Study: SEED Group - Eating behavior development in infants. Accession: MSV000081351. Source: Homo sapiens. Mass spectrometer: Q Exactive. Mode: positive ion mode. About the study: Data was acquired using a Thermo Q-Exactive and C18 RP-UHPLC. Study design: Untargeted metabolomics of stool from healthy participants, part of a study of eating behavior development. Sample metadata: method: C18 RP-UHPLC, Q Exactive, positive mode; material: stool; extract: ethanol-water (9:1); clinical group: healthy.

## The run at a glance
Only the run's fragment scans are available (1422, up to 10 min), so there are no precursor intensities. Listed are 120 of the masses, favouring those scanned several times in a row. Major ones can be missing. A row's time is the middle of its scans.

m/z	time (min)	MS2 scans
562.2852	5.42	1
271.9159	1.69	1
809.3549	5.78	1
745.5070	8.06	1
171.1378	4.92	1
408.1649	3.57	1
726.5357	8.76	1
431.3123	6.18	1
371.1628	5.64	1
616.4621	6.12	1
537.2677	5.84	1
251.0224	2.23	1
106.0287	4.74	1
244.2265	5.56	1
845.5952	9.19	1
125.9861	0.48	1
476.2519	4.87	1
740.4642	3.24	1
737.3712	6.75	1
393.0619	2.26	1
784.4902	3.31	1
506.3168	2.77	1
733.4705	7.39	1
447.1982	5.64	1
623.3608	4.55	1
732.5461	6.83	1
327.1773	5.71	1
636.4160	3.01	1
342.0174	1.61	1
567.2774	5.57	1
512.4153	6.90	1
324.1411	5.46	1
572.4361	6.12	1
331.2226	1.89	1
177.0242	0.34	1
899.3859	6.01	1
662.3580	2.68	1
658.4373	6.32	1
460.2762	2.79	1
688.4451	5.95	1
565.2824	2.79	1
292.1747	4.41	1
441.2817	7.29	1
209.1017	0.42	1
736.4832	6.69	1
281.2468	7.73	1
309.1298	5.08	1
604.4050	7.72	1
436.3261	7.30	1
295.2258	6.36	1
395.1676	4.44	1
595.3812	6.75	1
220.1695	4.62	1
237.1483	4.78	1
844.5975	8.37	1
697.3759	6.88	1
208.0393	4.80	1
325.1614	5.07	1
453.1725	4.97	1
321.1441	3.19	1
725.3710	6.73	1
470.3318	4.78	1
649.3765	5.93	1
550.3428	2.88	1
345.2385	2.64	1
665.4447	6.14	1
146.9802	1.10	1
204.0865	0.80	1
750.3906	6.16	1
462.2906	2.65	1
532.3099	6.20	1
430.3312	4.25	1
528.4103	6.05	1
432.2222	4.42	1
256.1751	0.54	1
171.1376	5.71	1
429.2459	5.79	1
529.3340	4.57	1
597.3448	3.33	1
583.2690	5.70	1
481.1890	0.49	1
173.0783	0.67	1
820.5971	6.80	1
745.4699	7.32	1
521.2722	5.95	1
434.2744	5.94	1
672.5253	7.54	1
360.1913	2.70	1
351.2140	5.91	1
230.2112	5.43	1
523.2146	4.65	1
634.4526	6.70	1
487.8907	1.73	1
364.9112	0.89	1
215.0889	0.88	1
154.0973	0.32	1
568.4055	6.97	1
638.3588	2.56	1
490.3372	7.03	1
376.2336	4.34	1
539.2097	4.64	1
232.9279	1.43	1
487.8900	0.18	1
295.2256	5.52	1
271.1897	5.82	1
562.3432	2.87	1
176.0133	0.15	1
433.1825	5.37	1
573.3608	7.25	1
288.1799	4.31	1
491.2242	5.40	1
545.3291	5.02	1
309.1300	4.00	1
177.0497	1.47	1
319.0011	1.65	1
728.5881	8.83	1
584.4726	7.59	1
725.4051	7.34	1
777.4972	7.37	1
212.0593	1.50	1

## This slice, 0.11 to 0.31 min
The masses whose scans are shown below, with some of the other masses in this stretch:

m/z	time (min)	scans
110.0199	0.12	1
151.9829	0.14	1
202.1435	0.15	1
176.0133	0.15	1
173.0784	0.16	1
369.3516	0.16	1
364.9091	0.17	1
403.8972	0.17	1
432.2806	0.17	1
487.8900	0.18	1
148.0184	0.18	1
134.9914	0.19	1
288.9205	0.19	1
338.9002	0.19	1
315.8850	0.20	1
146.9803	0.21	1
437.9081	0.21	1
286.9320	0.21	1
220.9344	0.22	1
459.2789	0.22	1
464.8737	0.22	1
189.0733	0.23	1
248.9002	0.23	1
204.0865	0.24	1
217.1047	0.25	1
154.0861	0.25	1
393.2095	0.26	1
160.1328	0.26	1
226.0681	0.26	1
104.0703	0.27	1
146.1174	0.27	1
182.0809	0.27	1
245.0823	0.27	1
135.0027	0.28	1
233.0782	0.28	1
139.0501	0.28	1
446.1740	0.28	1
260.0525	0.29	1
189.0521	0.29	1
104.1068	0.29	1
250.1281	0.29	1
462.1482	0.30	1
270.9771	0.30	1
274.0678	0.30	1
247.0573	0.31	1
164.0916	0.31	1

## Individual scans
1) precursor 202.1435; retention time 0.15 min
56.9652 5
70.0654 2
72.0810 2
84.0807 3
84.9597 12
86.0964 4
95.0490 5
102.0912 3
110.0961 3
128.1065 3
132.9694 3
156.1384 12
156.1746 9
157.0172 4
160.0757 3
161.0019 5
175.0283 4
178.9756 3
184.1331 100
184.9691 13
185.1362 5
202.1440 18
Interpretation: Best ion formula, uncertain: C10H20NO3+.
Peak formulas, by exact mass: 202.1440 = C10H20NO3+ precursor | 184.1331 = C10H18NO2+ loss of H2O | 156.1384 = C9H18NO+ loss of CH2O2 | 95.0490 = C6H7O+ | 86.0964 = C5H12N+

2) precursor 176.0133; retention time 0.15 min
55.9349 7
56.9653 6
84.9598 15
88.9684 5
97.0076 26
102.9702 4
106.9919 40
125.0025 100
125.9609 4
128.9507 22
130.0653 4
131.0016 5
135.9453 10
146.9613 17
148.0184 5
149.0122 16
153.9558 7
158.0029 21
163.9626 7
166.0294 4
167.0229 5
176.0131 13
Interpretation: Reads as calcium adduct ion (CaC6H6N3O+).

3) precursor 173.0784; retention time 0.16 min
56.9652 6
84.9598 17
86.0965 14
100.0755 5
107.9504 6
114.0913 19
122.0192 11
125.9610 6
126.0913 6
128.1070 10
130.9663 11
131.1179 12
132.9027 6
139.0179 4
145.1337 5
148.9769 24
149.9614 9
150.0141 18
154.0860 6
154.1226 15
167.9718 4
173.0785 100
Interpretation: Unknown.

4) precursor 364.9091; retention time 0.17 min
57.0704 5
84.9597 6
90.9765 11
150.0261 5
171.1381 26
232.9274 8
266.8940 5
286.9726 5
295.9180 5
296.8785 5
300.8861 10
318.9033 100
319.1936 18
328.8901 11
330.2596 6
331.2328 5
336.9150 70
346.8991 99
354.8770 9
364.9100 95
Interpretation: Reads as inorganic or metal-containing ion.

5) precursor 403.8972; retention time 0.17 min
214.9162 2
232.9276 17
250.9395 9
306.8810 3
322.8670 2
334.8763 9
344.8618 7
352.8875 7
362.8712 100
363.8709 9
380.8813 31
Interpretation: Reads as inorganic or metal-containing ion.

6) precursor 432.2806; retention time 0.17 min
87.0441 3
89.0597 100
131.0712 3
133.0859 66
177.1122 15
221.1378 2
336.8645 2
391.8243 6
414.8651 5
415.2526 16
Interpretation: Likely Nonaethylene glycol, OCCOCCOCCOCCOCCOCCOCCOCCOCCO (C18H38O10, [M+NH4]+). Likely class: Organooxygen compounds.
Possible structures for C18H38O10 [M+NH4]+ (probability): Nonaethylene glycol, OCCOCCOCCOCCOCCOCCOCCOCCOCCO 0.87 | something else 0.13
Peak formulas, by exact mass: 415.2526 = C18H39O10+ loss of NH3 | 177.1122 = C8H17O4+ | 89.0597 = C4H9O2+

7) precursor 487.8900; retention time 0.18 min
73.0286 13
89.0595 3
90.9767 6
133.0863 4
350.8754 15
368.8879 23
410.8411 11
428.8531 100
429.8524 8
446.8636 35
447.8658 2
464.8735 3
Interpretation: Reads as inorganic or metal-containing ion.

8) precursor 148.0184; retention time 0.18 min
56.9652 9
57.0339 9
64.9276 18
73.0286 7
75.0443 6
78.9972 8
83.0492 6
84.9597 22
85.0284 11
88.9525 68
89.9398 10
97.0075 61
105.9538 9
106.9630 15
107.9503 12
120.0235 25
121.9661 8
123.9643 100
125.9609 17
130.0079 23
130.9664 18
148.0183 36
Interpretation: Losses from the precursor: H2O to 130.0079, CO to 120.0235. Low-mass fragments fit 85.0284 C4H5O2+, 75.0443 C3H7O2+, 73.0286 C3H5O2+, 57.0339 C3H5O+.

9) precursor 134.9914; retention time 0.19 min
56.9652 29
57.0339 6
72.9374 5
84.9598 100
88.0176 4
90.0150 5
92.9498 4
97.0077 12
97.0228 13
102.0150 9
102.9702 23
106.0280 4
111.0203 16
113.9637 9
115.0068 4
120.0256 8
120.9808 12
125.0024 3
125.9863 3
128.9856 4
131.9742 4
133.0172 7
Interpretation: Reads as inorganic or metal-containing ion. This scan alone may not settle the call.

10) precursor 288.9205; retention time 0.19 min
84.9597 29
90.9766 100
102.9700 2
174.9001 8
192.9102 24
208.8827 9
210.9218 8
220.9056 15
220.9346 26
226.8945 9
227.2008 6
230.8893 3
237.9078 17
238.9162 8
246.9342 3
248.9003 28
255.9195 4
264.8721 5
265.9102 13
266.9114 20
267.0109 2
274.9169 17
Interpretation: Reads as inorganic or metal-containing ion.

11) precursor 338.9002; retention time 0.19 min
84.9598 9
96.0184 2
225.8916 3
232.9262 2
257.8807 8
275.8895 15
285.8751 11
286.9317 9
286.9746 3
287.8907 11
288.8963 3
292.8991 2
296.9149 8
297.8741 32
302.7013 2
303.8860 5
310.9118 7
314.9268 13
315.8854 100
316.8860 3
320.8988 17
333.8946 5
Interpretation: Reads as inorganic or metal-containing ion.

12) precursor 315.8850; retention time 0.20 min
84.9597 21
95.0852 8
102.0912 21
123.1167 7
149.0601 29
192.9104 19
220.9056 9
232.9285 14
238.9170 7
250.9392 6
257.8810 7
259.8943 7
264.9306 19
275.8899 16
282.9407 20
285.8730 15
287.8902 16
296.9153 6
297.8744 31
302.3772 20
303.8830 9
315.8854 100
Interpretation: Reads as inorganic or metal-containing ion.

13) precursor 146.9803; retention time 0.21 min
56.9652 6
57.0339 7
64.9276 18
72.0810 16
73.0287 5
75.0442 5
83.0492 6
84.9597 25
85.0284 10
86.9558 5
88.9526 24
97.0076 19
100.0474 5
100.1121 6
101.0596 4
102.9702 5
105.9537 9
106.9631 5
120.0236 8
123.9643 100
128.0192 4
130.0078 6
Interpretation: Reads as inorganic or metal-containing ion. This scan alone may not settle the call.

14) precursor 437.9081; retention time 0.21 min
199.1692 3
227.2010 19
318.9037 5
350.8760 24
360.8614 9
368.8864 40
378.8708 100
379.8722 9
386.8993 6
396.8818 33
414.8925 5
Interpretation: Reads as inorganic or metal-containing ion.

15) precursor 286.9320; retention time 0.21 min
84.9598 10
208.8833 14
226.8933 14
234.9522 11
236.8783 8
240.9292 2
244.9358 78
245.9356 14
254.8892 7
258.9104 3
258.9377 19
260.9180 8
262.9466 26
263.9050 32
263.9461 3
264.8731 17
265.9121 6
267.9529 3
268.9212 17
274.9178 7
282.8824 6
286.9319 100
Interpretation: Reads as inorganic or metal-containing ion.

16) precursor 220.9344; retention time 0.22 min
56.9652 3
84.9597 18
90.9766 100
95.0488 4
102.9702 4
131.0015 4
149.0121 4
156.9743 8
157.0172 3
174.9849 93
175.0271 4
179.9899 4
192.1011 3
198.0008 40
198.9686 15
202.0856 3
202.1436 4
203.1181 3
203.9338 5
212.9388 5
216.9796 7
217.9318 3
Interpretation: Reads as inorganic or metal-containing ion.

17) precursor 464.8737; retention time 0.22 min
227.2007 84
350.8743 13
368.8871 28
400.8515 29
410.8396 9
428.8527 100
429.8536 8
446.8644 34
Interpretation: Reads as inorganic or metal-containing ion.

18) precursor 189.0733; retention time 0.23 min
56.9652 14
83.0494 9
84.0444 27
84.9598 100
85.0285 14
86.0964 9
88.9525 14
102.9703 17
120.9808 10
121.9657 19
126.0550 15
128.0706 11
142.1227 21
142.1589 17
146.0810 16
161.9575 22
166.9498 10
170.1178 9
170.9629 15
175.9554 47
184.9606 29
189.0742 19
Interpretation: Low-mass fragments fit 84.0444 C4H6NO+. Often a marker: 84.0444 (glutamate or glutamine fragment); isomers are possible.

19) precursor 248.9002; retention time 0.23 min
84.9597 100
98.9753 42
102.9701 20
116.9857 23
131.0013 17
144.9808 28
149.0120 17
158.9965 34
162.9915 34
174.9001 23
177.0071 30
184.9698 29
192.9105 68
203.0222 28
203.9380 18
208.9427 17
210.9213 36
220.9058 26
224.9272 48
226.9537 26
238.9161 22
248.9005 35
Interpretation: Reads as inorganic or metal-containing ion.

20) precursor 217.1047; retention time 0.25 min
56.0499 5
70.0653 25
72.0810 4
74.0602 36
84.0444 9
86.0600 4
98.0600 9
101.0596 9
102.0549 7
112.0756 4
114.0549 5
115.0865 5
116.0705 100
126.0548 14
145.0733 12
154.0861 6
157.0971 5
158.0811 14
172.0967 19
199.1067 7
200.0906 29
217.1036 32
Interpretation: Low-mass fragments fit 84.0444 C4H6NO+, 74.0602 C3H8NO+, 70.0653 C4H8N+. Often a marker: 70.0653 (proline immonium); isomers are possible.

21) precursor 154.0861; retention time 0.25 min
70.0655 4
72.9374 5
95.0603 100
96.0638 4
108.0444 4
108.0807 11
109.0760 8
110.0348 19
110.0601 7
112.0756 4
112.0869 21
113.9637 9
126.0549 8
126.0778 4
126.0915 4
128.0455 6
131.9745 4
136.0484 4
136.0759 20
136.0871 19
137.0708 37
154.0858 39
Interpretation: Best ion formula, uncertain: C8H12NO2+.

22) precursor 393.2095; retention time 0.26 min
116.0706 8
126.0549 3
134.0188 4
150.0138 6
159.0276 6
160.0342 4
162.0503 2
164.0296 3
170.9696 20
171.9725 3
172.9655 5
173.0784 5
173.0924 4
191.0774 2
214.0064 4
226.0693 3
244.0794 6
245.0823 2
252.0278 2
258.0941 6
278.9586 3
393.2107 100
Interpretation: Best ion formula, uncertain: C16H34NaO9+. Another ion of the same compound would help confirm this.

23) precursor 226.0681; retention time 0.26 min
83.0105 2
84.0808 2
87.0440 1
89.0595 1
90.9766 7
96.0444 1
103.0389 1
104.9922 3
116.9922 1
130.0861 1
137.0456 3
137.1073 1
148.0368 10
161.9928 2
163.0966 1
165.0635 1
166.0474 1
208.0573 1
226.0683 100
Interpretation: Best ion formula, uncertain: C8H13NNaO5+.
Peak formulas, by exact mass: 226.0683 = C8H13NNaO5+ precursor | 208.0573 = C8H11NNaO4+ loss of H2O | 166.0474 = C6H9NNaO3+ loss of C2H4O2 | 148.0368 = C6H7NNaO2+ loss of C2H6O3 | 130.0861 = C6H12NO2+ loss of C2HNaO3 | 103.0389 = C4H7O3+ | 96.0444 = C5H6NO+ | 89.0595 = C4H9O2+ | 87.0440 = C4H7O2+ | 84.0808 = C5H10N+ | 83.0105 = C2H4NaO2+

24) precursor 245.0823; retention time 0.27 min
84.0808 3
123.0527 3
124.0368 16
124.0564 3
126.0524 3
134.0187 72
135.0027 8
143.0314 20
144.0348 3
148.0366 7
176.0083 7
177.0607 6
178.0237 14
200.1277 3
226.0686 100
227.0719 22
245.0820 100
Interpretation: Likely formula C8H15NO6 ([M+Na]+, ion C8H15NNaO6+). What was isolated is the M+1 isotope of that ion.

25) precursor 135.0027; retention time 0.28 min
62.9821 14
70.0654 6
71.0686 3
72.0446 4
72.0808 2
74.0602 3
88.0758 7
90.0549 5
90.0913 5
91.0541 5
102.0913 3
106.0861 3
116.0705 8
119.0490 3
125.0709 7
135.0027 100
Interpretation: Unassigned.

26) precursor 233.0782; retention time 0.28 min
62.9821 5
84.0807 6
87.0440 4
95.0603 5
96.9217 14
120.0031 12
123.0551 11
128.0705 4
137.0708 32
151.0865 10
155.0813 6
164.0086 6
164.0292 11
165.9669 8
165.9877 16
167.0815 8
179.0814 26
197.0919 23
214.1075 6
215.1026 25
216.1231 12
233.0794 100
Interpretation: Low-mass fragments fit 95.0603 C5H7N2+, 87.0440 C4H7O2+, 84.0807 C5H10N+. Often a marker: 84.0807 (lysine or pipecolate immonium); isomers are possible.

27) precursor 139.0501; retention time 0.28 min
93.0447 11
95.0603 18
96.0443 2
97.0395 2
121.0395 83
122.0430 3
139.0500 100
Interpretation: C6H6N2O2, seen as [M+H]+. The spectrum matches Urocanic acid, O=C(O)C=Cc1c[nH]cn1 (MSI level 2). Belongs to Organoheterocyclic compounds > Azoles.
Peak formulas, by exact mass: 139.0500 = C6H7N2O2+ precursor | 121.0395 = C6H5N2O+ loss of H2O | 97.0395 = C4H5N2O+ loss of C2H2O | 95.0603 = C5H7N2+ loss of CO2 | 93.0447 = C5H5N2+ loss of CH2O2

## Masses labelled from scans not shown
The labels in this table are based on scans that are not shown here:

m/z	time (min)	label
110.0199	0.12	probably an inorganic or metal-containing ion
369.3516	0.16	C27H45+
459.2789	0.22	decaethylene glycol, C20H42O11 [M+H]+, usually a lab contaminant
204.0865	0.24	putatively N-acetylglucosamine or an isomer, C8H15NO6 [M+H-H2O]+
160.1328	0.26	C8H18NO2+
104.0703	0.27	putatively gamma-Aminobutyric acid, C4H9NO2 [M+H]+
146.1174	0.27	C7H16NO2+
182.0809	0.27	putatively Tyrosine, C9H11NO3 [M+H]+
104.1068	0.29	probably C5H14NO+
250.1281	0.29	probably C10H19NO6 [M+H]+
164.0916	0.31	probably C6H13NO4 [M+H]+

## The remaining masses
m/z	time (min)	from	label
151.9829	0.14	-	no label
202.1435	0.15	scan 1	tentatively C10H20NO3+
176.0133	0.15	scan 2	probably a calcium adduct ion
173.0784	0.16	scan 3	no label
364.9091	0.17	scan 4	probably an inorganic or metal-containing ion
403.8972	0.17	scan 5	probably an inorganic or metal-containing ion
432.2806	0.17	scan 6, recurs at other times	likely Nonaethylene glycol, C18H38O10 [M+NH4]+, usually a lab contaminant (perhaps background, or a peak's tail)
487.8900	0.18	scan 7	probably an inorganic or metal-containing ion
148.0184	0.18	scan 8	no label
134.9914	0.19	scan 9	probably an inorganic or metal-containing ion
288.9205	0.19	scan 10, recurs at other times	probably an inorganic or metal-containing ion (perhaps background, or a peak's tail)
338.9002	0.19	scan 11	probably an inorganic or metal-containing ion
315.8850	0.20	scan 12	probably an inorganic or metal-containing ion
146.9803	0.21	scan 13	probably an inorganic or metal-containing ion
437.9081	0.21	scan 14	probably an inorganic or metal-containing ion
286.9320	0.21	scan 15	probably an inorganic or metal-containing ion
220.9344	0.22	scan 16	probably an inorganic or metal-containing ion
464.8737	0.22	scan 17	probably an inorganic or metal-containing ion
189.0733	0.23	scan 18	no label
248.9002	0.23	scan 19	probably an inorganic or metal-containing ion
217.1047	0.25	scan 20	no label
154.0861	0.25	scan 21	tentatively C8H12NO2+
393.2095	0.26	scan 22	tentatively C16H34NaO9+
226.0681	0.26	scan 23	tentatively C8H13NNaO5+
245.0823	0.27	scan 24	perhaps an isotope peak of C8H15NNaO6+
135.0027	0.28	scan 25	no label
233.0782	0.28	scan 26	no label
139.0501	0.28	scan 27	putatively Urocanic acid, C6H6N2O2 [M+H]+
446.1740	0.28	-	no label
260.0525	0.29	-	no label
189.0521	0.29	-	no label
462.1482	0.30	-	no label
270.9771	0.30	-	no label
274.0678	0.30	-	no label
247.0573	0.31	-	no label